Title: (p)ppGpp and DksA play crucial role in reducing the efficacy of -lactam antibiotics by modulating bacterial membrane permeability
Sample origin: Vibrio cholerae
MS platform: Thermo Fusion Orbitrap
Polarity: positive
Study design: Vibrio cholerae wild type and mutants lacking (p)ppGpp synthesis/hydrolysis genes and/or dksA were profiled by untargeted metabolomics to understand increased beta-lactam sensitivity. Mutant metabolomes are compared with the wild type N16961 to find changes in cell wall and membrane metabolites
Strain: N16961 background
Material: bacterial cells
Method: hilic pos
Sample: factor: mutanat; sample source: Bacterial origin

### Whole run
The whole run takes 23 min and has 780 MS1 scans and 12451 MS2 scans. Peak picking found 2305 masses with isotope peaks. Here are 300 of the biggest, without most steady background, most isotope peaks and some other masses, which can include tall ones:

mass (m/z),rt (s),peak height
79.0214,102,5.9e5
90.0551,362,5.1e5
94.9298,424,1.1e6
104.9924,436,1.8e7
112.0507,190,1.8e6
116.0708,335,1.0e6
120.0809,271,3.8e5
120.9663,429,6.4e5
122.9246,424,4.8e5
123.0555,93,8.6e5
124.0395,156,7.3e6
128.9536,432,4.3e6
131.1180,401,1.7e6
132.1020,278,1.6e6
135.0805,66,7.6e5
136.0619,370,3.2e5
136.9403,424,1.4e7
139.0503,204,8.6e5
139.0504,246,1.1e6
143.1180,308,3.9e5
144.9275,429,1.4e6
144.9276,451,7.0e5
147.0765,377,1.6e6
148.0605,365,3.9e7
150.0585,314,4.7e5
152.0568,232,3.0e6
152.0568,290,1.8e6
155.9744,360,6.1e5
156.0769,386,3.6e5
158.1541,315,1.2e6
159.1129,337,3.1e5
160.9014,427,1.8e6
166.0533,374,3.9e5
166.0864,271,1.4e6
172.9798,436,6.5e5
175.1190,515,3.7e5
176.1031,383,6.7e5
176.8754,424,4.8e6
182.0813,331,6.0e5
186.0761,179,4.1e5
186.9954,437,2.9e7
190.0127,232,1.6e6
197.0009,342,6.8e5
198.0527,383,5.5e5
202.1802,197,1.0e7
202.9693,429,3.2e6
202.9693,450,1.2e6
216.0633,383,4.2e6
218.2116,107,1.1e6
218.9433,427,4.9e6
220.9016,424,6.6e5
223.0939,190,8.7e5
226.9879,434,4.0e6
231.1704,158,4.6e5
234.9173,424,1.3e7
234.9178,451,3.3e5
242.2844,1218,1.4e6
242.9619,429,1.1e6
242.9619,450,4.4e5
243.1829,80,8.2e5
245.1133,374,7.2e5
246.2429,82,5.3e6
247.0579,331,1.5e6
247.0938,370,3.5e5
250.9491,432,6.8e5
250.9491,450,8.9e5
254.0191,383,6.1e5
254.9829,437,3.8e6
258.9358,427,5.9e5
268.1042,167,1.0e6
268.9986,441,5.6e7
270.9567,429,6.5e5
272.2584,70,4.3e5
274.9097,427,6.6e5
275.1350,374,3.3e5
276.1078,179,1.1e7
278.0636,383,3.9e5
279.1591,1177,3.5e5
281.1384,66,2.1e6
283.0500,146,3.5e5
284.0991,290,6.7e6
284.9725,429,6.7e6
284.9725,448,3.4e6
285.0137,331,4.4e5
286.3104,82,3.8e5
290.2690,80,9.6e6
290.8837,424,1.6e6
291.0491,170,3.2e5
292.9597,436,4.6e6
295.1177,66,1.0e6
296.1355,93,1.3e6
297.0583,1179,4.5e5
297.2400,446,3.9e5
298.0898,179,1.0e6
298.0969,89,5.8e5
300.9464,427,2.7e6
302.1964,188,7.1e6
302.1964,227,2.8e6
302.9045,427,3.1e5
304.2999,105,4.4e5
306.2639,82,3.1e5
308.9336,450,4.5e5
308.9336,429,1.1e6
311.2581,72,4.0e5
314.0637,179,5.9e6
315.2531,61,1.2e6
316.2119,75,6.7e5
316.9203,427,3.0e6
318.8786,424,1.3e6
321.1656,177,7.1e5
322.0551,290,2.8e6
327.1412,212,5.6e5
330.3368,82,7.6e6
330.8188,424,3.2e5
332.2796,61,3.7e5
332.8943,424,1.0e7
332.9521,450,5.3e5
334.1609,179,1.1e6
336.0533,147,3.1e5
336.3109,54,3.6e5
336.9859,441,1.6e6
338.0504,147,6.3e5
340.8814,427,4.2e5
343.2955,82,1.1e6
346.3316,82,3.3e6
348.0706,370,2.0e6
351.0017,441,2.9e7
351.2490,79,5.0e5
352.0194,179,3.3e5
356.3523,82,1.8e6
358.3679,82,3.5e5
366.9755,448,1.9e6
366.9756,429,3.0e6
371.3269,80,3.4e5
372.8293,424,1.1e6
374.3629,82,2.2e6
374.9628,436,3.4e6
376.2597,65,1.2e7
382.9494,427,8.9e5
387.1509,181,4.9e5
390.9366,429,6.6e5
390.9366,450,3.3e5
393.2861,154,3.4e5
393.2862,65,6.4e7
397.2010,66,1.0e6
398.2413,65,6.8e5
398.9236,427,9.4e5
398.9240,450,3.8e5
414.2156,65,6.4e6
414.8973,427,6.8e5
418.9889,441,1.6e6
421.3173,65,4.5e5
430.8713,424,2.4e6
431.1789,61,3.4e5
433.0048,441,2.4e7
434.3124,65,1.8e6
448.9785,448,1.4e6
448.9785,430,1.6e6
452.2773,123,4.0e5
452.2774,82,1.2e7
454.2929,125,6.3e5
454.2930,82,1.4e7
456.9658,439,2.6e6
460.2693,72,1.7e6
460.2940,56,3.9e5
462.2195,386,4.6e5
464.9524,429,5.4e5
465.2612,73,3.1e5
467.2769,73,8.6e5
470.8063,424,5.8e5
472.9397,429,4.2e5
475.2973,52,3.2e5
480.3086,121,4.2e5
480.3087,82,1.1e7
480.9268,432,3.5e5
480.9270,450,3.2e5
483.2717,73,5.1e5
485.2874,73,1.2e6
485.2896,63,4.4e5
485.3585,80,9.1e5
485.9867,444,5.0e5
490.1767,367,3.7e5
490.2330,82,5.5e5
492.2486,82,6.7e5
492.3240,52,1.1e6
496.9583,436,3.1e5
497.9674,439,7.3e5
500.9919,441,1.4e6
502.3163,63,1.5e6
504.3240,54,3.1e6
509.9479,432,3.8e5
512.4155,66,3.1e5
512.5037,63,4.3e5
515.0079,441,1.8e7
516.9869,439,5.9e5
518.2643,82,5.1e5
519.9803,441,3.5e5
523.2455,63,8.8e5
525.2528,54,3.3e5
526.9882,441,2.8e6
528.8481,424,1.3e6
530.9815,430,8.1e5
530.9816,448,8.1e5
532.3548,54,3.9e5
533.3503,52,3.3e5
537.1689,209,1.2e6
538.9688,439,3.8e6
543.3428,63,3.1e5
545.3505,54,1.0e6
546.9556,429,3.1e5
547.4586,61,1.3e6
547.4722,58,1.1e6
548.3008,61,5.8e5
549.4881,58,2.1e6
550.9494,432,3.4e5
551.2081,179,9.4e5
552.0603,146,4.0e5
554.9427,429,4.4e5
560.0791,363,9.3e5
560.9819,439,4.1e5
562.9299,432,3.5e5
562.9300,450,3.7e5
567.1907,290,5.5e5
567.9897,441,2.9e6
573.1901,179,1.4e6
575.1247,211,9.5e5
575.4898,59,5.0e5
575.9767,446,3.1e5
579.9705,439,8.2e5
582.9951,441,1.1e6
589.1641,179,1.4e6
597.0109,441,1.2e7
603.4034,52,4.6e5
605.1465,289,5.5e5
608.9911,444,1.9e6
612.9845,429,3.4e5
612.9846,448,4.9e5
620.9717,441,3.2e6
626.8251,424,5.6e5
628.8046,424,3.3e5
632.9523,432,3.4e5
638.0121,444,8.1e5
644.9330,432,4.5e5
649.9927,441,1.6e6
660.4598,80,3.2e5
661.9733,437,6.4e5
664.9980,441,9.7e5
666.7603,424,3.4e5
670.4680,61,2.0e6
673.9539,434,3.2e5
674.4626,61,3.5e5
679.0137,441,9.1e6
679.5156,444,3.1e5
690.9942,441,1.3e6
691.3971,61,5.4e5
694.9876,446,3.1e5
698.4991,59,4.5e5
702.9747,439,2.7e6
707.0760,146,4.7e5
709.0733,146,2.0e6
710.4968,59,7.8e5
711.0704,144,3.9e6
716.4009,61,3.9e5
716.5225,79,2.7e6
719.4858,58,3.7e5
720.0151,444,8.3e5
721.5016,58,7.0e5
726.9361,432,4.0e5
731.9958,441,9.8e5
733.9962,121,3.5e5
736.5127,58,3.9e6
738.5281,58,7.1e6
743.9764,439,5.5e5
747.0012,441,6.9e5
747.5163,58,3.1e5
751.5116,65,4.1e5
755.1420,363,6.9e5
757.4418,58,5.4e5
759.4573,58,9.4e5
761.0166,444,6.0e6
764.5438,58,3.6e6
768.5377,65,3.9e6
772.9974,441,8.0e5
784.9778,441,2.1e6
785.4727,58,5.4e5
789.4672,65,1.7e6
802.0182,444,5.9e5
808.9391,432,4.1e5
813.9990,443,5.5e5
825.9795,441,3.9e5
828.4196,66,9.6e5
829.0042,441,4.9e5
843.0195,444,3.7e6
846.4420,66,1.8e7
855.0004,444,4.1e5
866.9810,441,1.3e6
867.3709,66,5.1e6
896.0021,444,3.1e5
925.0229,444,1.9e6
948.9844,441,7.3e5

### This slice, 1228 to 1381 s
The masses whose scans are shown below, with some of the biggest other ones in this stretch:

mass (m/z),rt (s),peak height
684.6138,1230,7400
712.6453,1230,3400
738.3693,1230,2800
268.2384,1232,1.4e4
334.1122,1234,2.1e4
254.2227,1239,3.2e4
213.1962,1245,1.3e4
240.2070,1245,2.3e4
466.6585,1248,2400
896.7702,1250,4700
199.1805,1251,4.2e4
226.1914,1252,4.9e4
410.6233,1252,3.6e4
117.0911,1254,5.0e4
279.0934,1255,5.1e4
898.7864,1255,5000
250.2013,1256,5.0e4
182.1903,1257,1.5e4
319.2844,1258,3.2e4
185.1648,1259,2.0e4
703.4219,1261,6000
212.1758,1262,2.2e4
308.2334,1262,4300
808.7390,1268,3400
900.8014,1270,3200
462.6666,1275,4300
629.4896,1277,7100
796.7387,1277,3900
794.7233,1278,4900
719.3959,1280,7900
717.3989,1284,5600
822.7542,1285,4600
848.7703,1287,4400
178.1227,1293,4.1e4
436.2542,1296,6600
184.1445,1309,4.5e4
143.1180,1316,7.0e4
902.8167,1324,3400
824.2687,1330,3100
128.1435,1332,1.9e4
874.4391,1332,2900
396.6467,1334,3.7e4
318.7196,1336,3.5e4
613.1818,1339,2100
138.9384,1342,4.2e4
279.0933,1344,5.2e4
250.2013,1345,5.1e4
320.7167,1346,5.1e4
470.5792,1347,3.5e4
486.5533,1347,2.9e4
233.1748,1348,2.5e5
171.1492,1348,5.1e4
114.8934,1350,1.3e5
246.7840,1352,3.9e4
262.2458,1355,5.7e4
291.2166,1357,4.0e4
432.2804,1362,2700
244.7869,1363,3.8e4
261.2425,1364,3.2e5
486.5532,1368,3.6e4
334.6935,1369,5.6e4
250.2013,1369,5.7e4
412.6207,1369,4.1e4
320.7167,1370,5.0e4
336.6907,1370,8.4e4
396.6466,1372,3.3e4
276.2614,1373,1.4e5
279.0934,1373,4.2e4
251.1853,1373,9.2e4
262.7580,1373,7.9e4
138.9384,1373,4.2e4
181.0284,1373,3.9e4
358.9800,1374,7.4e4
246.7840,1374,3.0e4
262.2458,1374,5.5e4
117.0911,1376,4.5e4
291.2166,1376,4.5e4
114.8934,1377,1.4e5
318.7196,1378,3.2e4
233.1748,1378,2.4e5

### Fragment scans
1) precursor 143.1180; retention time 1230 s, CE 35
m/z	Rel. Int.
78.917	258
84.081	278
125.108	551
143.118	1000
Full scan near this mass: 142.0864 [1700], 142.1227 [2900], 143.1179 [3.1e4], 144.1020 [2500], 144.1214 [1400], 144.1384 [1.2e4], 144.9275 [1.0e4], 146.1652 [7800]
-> Ion C7H15N2O+, likely [M+H]+ of C7H14N2O; structure open.
Peak formulas, by exact mass: 143.118 precursor; 125.108 C7H13N2+ loss of H2O; 84.081 C5H10N+ loss of C2H5NO
Chance of each structure for C7H14N2O [M+H]+: 1,4-diazabicyclo[2.2.2]octan-2-ylmethanol, OCC1CN2CCN1CC2 (0.15); 3-(3-hydroxybutan-2-ylamino)propanenitrile, CC(O)C(C)NCCC#N (0.04); other (0.81)

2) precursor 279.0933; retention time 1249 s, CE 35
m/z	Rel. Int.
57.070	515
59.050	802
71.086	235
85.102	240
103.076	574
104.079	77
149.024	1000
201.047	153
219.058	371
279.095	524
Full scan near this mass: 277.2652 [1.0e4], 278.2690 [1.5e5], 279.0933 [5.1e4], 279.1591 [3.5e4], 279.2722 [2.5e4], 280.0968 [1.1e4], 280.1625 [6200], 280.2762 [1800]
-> Ion formula probably C18H16OP+. The spectrum may be mixed.

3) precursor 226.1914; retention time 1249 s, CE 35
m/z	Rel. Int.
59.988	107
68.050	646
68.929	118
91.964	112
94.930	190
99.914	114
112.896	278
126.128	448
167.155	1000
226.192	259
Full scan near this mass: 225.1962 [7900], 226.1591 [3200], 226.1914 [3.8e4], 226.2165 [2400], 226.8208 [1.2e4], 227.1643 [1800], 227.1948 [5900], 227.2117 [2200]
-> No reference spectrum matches. Formula candidates: C12H24N3O+, score 0.47.

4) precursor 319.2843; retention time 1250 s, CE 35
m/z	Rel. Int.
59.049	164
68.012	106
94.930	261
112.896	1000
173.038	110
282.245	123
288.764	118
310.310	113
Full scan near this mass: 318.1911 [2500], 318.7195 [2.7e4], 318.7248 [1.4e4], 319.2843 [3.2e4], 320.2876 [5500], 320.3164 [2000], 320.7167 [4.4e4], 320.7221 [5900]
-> Ion formula probably C18H39O4+. Another ion of the same compound would help confirm this. Some main peaks are unassigned, so the spectrum may be mixed. The spectrum may be mixed.

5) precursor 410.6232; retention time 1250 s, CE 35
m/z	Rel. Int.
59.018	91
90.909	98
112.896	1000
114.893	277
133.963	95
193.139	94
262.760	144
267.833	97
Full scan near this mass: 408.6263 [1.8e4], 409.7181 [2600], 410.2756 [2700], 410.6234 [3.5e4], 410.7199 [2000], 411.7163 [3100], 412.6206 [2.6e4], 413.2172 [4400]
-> Likely inorganic or metal-containing ion. A better scan would help confirm this.

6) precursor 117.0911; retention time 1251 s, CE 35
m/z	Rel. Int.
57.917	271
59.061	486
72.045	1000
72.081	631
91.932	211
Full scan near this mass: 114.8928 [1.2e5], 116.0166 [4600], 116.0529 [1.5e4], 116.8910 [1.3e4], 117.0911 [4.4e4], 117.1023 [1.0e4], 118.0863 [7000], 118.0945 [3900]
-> Ion C6H13O2+, likely [M+H]+ of C6H12O2; structure open. Some main peaks are unassigned, so the spectrum may be mixed.

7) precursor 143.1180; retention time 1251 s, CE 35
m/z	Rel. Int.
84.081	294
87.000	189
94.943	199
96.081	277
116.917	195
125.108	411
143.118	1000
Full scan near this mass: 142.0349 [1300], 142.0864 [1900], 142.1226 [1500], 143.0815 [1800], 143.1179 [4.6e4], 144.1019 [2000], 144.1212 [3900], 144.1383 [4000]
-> Ion C7H15N2O+, likely [M+H]+ of C7H14N2O; structure open.
Peak formulas, by exact mass: 143.118 precursor; 125.108 C7H13N2+ loss of H2O; 96.081 C6H10N+ loss of CH5NO; 84.081 C5H10N+ loss of C2H5NO

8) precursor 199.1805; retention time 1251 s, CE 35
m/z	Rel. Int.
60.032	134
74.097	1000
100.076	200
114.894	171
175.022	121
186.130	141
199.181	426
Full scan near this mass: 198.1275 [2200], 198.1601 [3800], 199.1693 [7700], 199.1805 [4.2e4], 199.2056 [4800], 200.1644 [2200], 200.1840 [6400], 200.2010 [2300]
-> Ion formula probably C11H23N2O+. Class: Organic carbonic acids and derivatives.
Peak formulas, by exact mass: 199.181 precursor; 100.076 C5H10NO+ loss of C6H13N; 74.097 C4H12N+ loss of C7H11NO
Chance of each structure for C11H22N2O [M+H]+: 3-cyclohexyl-1,1-diethylurea, CCN(CC)C(=O)NC1CCCCC1 (0.46); other (0.54)

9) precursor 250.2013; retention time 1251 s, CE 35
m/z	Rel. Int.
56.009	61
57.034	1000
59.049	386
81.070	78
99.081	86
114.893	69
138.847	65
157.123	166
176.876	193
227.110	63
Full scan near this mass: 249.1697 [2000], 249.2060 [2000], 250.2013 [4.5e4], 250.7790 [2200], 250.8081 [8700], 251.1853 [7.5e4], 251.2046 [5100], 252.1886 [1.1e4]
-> Ion formula probably C12H28NO4+.
Peak formulas, by exact mass: 157.123 C9H17O2+; 99.081 C6H11O+; 81.070 C6H9+; 59.049 C3H7O+ loss of C9H21NO3; 57.034 C3H5O+
Chance of each structure for C12H24O4 [M+NH4]+: C=CCOCC(C)OCC(C)OCC(C)O (0.31); 2-[2-(2-prop-2-enoxypropoxy)propoxy]propan-1-ol, C=CCOC(C)COC(C)COC(C)CO (0.05); other (0.64)

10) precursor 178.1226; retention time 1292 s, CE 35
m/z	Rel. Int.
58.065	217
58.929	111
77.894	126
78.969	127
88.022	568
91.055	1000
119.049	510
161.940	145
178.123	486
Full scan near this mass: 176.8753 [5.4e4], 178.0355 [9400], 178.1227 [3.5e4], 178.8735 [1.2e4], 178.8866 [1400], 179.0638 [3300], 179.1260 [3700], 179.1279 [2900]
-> Composition C11H16NO+; not identified further.
Peak formulas, by exact mass: 178.123 precursor; 119.049 C8H7O+ loss of C3H9N; 91.055 C7H7+ loss of C4H9NO; 58.065 C3H8N+ loss of C8H8O
Chance of each structure for C11H16NO [M]+: trimethyl(phenacyl)azanium, C[N+](C)(C)CC(=O)c1ccccc1 (0.52); other (0.48)

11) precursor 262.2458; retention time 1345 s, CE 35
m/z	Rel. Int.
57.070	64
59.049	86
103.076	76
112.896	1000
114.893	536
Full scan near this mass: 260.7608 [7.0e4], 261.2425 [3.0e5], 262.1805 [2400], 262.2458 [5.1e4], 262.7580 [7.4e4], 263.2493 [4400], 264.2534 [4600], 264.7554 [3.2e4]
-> Composition C15H33O3+; not identified further. The selected precursor is its M+1 isotope peak. The spectrum may be mixed.

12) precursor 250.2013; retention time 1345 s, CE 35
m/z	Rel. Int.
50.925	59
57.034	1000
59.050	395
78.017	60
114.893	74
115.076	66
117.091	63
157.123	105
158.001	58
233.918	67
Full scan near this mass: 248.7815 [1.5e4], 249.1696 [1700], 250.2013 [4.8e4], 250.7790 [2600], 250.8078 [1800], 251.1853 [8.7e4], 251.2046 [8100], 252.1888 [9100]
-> Ion formula probably C12H28NO4+.
Peak formulas, by exact mass: 157.123 C9H17O2+; 117.091 C6H13O2+ loss of C6H15NO2; 115.076 C6H11O2+; 59.050 C3H7O+ loss of C9H21NO3; 57.034 C3H5O+
Chance of each structure for C12H24O4 [M+NH4]+: C=CCOCC(C)OCC(C)OCC(C)O (0.31); 2-[2-(2-prop-2-enoxypropoxy)propoxy]propan-1-ol, C=CCOC(C)COC(C)COC(C)CO (0.05); other (0.64)

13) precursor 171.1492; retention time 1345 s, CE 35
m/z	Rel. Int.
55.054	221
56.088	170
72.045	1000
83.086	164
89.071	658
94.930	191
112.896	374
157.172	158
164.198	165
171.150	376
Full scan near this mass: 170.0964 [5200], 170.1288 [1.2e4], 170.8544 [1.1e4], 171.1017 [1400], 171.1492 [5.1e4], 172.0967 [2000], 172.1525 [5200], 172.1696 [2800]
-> [M+H]+ of C9H18N2O; best candidate, uncertain: 3-Cyclohexyl-1,1-dimethylurea, CN(C)C(=O)NC1CCCCC1.
Peak formulas, by exact mass: 171.150 precursor; 89.071 C3H9N2O+ loss of C6H10; 83.086 C6H11+ loss of C3H8N2O; 72.045 C3H6NO+ loss of C6H13N; 55.054 C4H7+ loss of C5H12N2O
Chance of each structure for C9H18N2O [M+H]+: 3-Cyclohexyl-1,1-dimethylurea, CN(C)C(=O)NC1CCCCC1 (0.59); N,N,4,4,6-pentamethyl-5,6-dihydro-1,3-oxazin-2-amine, CC1CC(C)(C)N=C(N(C)C)O1 (0.05); other (0.36)

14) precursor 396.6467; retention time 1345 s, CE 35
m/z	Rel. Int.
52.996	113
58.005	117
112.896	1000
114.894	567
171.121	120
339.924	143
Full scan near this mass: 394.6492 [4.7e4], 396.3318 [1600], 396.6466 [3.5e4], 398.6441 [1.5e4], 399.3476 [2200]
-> Likely inorganic or metal-containing ion.

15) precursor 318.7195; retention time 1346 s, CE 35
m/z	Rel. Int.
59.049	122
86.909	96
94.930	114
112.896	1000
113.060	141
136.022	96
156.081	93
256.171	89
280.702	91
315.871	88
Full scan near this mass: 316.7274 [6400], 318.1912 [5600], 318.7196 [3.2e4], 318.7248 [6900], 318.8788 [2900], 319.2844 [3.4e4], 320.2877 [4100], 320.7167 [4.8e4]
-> Likely inorganic or metal-containing ion. The spectrum may be mixed.

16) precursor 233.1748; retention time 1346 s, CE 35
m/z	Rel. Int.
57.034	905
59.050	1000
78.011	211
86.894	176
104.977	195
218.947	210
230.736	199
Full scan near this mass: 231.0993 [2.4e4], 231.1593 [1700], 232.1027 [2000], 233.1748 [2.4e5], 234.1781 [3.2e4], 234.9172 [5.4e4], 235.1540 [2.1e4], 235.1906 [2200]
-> Ion formula probably C12H25O4+.
Peak formulas, by exact mass: 59.050 C3H7O+ loss of C9H18O3; 57.034 C3H5O+ loss of C9H20O3
Chance of each structure: Tetrapropylene glycol, CC(O)COC(C)COC(C)COC(C)CO as [M+H-H2O]+ (0.09); 3-[3-(3-prop-2-enoxypropoxy)propoxy]propan-1-ol, C=CCOCCCOCCCOCCCO as [M+H]+ (0.05); CCCCCC(=O)OC(C)COCC(C)O as [M+H]+ (in silico) (0.04); other (0.82)

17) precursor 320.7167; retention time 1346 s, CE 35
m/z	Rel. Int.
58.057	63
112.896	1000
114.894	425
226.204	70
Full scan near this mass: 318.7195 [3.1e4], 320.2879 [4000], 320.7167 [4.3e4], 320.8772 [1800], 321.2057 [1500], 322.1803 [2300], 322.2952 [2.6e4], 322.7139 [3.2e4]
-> Likely inorganic or metal-containing ion.

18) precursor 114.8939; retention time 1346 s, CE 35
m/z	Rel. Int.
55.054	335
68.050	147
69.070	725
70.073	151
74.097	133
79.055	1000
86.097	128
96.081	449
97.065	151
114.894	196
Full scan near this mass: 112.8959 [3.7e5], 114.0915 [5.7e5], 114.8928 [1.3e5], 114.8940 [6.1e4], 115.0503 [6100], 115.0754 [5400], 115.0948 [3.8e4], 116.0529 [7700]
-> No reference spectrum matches. No confident formula.

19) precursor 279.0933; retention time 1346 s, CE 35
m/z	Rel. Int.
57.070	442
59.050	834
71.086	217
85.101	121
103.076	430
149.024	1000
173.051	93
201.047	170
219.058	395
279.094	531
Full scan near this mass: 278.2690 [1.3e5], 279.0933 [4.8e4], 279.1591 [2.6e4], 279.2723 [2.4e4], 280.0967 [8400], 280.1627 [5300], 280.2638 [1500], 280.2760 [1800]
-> Ion formula probably C18H16OP+. The spectrum may be mixed.

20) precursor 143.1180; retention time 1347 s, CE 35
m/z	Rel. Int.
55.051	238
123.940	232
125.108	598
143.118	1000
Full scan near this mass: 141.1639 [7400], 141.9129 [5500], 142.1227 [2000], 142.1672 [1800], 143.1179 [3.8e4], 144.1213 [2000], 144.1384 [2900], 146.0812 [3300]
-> Ion C7H15N2O+, likely [M+H]+ of C7H14N2O; structure open.
Peak formulas, by exact mass: 143.118 precursor; 125.108 C7H13N2+ loss of H2O
Chance of each structure for C7H14N2O [M+H]+: CC(C)(O)CC(C)(N)C#N (in silico) (0.07); N-(4-methyl-3,4,5,6-tetrahydro-2H-azepin-7-yl)hydroxylamine, CC1CCN=C(NO)CC1 (0.05); other (0.88)

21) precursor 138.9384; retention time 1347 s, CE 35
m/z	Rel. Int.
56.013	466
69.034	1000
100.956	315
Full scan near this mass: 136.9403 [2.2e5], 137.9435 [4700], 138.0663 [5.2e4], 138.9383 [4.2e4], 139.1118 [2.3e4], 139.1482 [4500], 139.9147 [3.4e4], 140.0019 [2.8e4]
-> Ion formula probably C4HClNaS+. A better scan would help confirm this. Some main peaks are unassigned, so the spectrum may be mixed.

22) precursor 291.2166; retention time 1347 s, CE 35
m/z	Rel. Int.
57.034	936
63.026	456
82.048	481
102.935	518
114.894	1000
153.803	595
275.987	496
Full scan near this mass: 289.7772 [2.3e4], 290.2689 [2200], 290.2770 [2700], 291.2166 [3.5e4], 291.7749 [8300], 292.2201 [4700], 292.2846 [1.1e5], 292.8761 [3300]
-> Ion formula probably C15H31O5+. A better scan would help confirm this. Some main peaks are unassigned, so the spectrum may be mixed.

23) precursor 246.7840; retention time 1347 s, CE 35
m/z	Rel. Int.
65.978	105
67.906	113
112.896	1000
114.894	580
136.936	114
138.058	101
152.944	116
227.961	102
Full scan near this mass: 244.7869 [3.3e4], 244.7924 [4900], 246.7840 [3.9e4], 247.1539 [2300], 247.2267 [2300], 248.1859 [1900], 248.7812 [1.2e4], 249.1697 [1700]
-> Likely inorganic or metal-containing ion. A better scan would help confirm this.

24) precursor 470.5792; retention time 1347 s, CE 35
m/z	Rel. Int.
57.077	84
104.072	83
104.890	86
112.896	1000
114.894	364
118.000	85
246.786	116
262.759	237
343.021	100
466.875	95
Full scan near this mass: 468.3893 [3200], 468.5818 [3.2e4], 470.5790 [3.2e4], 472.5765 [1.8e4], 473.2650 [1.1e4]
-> Likely inorganic or metal-containing ion.

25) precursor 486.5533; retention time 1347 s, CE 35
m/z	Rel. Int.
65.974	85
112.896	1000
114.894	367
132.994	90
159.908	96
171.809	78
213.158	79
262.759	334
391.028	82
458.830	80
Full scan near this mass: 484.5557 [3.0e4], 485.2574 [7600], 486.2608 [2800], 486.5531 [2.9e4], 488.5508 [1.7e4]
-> Likely inorganic or metal-containing ion.

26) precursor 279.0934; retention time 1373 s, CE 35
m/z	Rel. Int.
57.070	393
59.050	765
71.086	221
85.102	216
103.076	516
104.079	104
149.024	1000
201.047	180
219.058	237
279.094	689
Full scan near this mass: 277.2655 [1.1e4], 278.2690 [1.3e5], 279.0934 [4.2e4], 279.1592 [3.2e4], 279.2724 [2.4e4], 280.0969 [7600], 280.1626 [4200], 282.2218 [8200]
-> Ion formula probably C18H16OP+. The spectrum may be mixed.

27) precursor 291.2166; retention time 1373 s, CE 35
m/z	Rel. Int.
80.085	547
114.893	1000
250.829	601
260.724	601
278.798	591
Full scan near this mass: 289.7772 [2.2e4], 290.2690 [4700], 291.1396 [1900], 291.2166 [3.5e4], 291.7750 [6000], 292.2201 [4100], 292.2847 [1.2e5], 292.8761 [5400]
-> Composition C15H31O5+; not identified further. A better scan would help confirm this. Some main peaks are unassigned, so the spectrum may be mixed.

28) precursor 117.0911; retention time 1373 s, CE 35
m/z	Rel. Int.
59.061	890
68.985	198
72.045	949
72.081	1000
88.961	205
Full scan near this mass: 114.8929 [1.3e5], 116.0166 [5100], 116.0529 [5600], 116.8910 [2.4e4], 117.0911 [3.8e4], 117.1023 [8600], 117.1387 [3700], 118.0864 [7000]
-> Composition C6H13O2+; not identified further. May be an in-source fragment. Some main peaks are unassigned, so the spectrum may be mixed. The spectrum may be mixed.

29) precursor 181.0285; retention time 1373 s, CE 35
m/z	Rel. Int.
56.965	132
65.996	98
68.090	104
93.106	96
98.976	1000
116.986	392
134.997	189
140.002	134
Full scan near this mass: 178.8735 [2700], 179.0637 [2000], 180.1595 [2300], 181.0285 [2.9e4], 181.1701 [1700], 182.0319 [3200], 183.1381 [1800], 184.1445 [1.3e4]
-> Likely inorganic or metal-containing ion.

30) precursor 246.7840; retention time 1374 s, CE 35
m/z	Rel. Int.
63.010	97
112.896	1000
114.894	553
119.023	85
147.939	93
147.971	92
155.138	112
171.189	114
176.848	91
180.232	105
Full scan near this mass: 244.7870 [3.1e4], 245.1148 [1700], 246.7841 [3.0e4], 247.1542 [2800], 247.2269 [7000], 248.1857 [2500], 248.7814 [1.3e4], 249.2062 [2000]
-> Likely inorganic or metal-containing ion.

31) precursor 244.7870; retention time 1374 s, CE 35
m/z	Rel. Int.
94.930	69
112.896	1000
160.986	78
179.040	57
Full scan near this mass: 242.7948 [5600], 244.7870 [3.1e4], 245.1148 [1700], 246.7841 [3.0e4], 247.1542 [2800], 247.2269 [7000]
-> Likely inorganic or metal-containing ion.

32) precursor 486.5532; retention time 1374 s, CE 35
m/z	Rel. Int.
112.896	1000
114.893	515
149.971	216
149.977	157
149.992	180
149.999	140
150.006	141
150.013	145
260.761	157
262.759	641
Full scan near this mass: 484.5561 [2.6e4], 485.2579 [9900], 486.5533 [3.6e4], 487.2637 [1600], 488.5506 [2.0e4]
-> Likely inorganic or metal-containing ion.

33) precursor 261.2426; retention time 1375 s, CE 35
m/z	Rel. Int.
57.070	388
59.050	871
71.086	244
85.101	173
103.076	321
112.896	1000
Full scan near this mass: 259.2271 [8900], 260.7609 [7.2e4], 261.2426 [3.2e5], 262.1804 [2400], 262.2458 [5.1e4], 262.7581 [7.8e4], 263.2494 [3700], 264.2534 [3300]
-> Ion C15H33O3+, likely [M+H]+ of C15H32O3; structure open. Class: Organooxygen compounds.
Peak formulas, by exact mass: 103.076 C5H11O2+ loss of C10H22O; 85.101 C6H13+ loss of C9H20O3; 71.086 C5H11+ loss of C10H22O3; 59.050 C3H7O+; 57.070 C4H9+
Chance of each structure for C15H32O3 [M+H]+: 1-[2-(2-methoxyethoxy)ethoxy]decane, CCCCCCCCCCOCCOCCOC (0.45); other (0.55)

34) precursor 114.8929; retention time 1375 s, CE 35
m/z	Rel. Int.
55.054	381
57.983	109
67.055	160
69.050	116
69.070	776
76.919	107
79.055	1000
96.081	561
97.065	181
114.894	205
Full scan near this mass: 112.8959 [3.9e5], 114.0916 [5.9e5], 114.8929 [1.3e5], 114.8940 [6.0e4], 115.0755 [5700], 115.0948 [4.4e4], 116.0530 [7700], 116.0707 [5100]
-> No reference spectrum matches. No confident formula.

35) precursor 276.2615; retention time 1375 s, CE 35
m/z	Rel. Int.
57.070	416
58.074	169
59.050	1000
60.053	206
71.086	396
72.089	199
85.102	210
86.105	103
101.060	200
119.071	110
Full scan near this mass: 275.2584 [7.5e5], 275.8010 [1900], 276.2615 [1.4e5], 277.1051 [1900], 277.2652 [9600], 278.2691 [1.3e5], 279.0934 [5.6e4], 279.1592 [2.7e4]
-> Ion C16H35O3+, likely [M+H]+ of C16H34O3; structure open. The selected precursor is its M+1 isotope peak.

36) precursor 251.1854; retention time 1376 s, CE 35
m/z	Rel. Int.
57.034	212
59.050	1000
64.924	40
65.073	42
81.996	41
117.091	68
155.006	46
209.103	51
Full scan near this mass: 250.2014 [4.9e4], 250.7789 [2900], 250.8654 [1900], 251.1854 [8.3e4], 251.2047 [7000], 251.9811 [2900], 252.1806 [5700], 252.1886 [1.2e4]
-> [M+H]+ of C12H26O5; a weak lead is Tetrapropylene glycol, CC(O)COC(C)COC(C)COC(C)CO or something close to it. Class: Organooxygen compounds.
Peak formulas, by exact mass: 117.091 C6H13O2+ loss of C6H14O3; 59.050 C3H7O+ loss of C9H20O4; 57.034 C3H5O+
Chance of each structure for C12H26O5 [M+H]+: Tetrapropylene glycol, CC(O)COC(C)COC(C)COC(C)CO (0.32); CC(O)COCC(C)OC(C)COCC(C)O (0.07); 1-[2-[2-(2-hydroxypropoxy)propoxy]propoxy]propan-2-ol, CC(O)COCC(C)OCC(C)OCC(C)O (0.06); 3-[3-[3-(3-hydroxypropoxy)propoxy]propoxy]propan-1-ol, OCCCOCCCOCCCOCCCO (0.04); other (0.51)

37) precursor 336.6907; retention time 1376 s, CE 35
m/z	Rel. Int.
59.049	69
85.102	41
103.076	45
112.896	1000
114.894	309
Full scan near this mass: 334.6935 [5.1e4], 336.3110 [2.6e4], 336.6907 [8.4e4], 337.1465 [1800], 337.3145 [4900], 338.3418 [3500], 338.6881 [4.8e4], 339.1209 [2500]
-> Likely inorganic or metal-containing ion.

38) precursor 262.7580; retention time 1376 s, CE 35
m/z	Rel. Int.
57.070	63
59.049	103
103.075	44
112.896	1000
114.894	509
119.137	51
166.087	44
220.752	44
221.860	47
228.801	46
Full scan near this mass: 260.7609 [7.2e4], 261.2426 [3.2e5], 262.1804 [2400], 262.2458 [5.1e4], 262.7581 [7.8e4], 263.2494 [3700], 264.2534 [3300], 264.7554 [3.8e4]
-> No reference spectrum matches. No confident formula.

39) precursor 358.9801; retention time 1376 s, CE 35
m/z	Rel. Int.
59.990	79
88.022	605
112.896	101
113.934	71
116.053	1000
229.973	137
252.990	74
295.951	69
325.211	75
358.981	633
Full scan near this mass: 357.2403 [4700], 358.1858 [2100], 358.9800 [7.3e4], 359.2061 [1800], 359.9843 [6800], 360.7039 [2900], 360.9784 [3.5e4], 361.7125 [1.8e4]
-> Reads as aluminium adduct ion (AlC15H8O7S+).

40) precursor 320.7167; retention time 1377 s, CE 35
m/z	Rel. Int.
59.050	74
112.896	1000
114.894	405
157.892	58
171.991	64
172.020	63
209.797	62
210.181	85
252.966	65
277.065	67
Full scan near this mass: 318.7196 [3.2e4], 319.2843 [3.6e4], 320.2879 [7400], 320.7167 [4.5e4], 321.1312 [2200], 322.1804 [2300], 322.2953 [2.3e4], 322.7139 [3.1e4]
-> Likely inorganic or metal-containing ion. A better scan would help confirm this.

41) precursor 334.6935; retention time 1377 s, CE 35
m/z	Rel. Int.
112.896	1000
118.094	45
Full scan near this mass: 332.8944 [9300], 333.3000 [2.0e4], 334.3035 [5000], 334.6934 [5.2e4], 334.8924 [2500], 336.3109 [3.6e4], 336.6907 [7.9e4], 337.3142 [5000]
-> Likely inorganic or metal-containing ion.

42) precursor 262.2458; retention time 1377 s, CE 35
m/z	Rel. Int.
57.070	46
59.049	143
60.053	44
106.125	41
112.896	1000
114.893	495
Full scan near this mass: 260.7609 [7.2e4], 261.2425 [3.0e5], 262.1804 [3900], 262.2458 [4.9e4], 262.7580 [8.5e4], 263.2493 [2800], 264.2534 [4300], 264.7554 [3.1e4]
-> Composition C15H33O3+; not identified further. The selected precursor is its M+1 isotope peak. The spectrum may be mixed.

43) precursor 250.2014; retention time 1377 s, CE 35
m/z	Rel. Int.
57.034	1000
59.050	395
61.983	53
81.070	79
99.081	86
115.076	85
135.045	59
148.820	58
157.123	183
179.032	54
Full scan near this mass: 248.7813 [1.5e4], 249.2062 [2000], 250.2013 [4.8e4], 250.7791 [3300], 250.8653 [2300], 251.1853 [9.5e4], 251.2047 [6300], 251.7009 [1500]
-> Ion formula probably C12H28NO4+.
Peak formulas, by exact mass: 157.123 C9H17O2+; 115.076 C6H11O2+; 99.081 C6H11O+; 81.070 C6H9+; 59.050 C3H7O+ loss of C9H21NO3; 57.034 C3H5O+
Chance of each structure for C12H24O4 [M+NH4]+: C=CCOCC(C)OCC(C)OCC(C)O (0.31); 2-[2-(2-prop-2-enoxypropoxy)propoxy]propan-1-ol, C=CCOC(C)COC(C)COC(C)CO (0.05); other (0.64)

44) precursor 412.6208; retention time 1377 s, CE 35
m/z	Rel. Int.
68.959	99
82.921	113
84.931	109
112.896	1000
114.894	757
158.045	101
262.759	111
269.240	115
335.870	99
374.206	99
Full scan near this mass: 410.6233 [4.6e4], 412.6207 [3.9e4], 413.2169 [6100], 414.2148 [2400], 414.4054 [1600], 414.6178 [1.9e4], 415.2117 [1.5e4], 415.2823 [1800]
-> Likely inorganic or metal-containing ion. A better scan would help confirm this.

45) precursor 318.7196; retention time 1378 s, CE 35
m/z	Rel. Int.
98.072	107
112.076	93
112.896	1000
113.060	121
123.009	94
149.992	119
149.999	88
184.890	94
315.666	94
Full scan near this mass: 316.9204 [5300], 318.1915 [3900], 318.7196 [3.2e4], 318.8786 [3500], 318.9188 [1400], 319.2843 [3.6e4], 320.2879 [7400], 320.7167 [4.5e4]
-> Likely inorganic or metal-containing ion. A better scan would help confirm this. The spectrum may be mixed.

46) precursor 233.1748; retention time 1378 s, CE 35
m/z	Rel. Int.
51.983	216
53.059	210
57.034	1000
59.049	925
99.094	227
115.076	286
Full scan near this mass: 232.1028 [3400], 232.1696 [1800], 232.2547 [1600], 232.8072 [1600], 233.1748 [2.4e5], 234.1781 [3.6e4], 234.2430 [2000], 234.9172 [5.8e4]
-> Ion C12H25O4+, likely [M+H]+ of C12H24O4; structure open.
Peak formulas, by exact mass: 115.076 C6H11O2+ loss of C6H14O2; 59.049 C3H7O+ loss of C9H18O3; 57.034 C3H5O+ loss of C9H20O3

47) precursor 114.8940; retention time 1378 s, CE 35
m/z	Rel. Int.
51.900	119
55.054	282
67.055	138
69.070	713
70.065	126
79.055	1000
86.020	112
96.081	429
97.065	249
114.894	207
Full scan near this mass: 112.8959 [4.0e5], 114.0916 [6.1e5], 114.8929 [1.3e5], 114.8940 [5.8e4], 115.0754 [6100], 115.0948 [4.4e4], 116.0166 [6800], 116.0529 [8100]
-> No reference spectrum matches. No confident formula.

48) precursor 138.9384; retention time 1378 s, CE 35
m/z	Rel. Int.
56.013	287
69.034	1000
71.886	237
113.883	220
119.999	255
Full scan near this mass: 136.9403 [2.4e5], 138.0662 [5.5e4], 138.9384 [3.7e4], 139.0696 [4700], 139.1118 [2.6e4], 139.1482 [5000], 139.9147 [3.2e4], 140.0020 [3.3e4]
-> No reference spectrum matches. No confident formula. The spectrum may be mixed.

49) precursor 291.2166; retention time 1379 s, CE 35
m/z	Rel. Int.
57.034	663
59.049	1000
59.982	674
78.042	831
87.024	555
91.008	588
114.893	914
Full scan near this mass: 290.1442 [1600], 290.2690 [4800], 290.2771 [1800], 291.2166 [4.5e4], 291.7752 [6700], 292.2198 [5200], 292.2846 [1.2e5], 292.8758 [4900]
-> Ion formula probably C15H31O5+. Some main peaks are unassigned, so the spectrum may be mixed.

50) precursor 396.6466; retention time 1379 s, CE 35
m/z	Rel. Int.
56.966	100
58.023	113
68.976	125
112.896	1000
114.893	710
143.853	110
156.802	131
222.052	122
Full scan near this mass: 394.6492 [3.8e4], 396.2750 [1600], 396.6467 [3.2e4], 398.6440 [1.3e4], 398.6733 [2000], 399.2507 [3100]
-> Likely inorganic or metal-containing ion.

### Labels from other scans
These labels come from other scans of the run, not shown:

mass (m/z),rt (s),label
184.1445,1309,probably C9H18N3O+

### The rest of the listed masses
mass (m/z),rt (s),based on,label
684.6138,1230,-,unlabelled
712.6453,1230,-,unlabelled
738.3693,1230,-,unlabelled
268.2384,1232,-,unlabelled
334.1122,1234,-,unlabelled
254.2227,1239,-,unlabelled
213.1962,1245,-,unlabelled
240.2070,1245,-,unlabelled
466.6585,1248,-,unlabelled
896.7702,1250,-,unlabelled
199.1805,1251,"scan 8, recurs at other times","tentatively C11H23N2O+ (perhaps background, or a peak's tail)"
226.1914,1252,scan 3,unlabelled
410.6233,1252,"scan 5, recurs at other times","probably an inorganic or metal-containing ion (perhaps background, or a peak's tail)"
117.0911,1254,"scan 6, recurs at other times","probably C6H12O2 [M+H]+ (the spectrum may be mixed) (perhaps background, or a peak's tail)"
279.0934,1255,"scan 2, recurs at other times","tentatively C18H16OP+ (the spectrum may be mixed) (perhaps background, or a peak's tail)"
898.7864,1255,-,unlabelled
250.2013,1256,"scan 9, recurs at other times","tentatively C12H28NO4+ (perhaps background, or a peak's tail)"
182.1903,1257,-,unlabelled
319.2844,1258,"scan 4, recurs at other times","tentatively C18H39O4+ (the spectrum may be mixed) (perhaps background, or a peak's tail)"
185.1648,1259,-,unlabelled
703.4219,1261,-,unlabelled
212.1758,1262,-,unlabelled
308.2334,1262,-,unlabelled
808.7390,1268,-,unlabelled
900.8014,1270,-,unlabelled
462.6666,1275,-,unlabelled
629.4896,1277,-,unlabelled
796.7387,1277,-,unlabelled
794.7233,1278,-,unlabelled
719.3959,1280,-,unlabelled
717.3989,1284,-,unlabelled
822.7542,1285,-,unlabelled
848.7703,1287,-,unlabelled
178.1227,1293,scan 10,C11H16NO+
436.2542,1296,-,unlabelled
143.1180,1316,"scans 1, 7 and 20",probably C7H14N2O [M+H]+
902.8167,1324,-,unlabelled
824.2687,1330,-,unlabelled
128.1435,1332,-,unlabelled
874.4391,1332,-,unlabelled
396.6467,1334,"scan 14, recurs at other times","probably an inorganic or metal-containing ion (perhaps background, or a peak's tail)"
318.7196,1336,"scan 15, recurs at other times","probably an inorganic or metal-containing ion (perhaps background, or a peak's tail)"
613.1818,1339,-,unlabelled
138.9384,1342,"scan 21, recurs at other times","tentatively C4HClNaS+ (the spectrum may be mixed) (perhaps background, or a peak's tail)"
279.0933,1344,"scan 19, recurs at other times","tentatively C18H16OP+ (the spectrum may be mixed) (perhaps background, or a peak's tail)"
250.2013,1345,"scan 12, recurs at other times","tentatively C12H28NO4+ (perhaps background, or a peak's tail)"
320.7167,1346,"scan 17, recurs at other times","probably an inorganic or metal-containing ion (perhaps background, or a peak's tail)"
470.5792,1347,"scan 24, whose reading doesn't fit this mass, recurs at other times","unlabelled (perhaps background, or a peak's tail)"
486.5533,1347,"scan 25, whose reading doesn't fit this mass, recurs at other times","unlabelled (perhaps background, or a peak's tail)"
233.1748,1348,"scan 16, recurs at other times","tentatively C12H25O4+ (perhaps background, or a peak's tail)"
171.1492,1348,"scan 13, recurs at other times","tentatively 3-Cyclohexyl-1,1-dimethylurea, C9H18N2O [M+H]+ (perhaps background, or a peak's tail)"
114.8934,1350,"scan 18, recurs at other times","unlabelled (perhaps background, or a peak's tail)"
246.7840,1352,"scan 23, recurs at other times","probably an inorganic or metal-containing ion (perhaps background, or a peak's tail)"
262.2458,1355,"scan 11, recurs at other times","perhaps an isotope peak of C15H33O3+ (perhaps background, or a peak's tail)"
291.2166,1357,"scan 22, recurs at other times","tentatively C15H31O5+ (the spectrum may be mixed) (perhaps background, or a peak's tail)"
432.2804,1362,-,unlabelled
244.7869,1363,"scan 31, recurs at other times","probably an inorganic or metal-containing ion (perhaps background, or a peak's tail)"
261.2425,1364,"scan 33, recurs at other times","probably C15H32O3 [M+H]+ (perhaps background, or a peak's tail)"
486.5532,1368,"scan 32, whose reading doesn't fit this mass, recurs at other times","unlabelled (perhaps background, or a peak's tail)"
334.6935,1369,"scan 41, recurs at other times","probably an inorganic or metal-containing ion (perhaps background, or a peak's tail)"
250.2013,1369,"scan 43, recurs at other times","tentatively C12H28NO4+ (perhaps background, or a peak's tail)"
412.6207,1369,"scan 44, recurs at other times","probably an inorganic or metal-containing ion (perhaps background, or a peak's tail)"
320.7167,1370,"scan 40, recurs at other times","probably an inorganic or metal-containing ion (perhaps background, or a peak's tail)"
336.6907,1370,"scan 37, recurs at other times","probably an inorganic or metal-containing ion (perhaps background, or a peak's tail)"
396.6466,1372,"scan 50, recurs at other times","probably an inorganic or metal-containing ion (perhaps background, or a peak's tail)"
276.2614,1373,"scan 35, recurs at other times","perhaps an isotope peak of C16H35O3+ (perhaps background, or a peak's tail)"
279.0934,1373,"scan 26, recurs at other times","tentatively C18H16OP+ (the spectrum may be mixed) (perhaps background, or a peak's tail)"
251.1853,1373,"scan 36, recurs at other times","tentatively Tetrapropylene glycol or an isomer, C12H26O5 [M+H]+, usually a lab contaminant (perhaps background, or a peak's tail)"
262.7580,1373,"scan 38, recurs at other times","unlabelled (perhaps background, or a peak's tail)"
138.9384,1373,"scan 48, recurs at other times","unlabelled (perhaps background, or a peak's tail)"
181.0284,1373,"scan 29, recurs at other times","probably an inorganic or metal-containing ion (perhaps background, or a peak's tail)"
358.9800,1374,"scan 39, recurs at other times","probably an aluminium adduct ion (perhaps background, or a peak's tail)"
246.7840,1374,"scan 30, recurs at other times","probably an inorganic or metal-containing ion (perhaps background, or a peak's tail)"
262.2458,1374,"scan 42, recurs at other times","perhaps an isotope peak of C15H33O3+ (perhaps background, or a peak's tail)"
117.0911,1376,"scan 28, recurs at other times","probably C6H13O2+ (the spectrum may be mixed) (perhaps background, or a peak's tail)"
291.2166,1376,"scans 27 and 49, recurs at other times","probably C15H31O5+ (the spectrum may be mixed) (perhaps background, or a peak's tail)"
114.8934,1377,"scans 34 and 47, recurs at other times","unlabelled (perhaps background, or a peak's tail)"
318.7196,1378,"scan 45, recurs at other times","probably an inorganic or metal-containing ion (perhaps background, or a peak's tail)"
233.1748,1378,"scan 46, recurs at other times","probably C12H24O4 [M+H]+ (perhaps background, or a peak's tail)"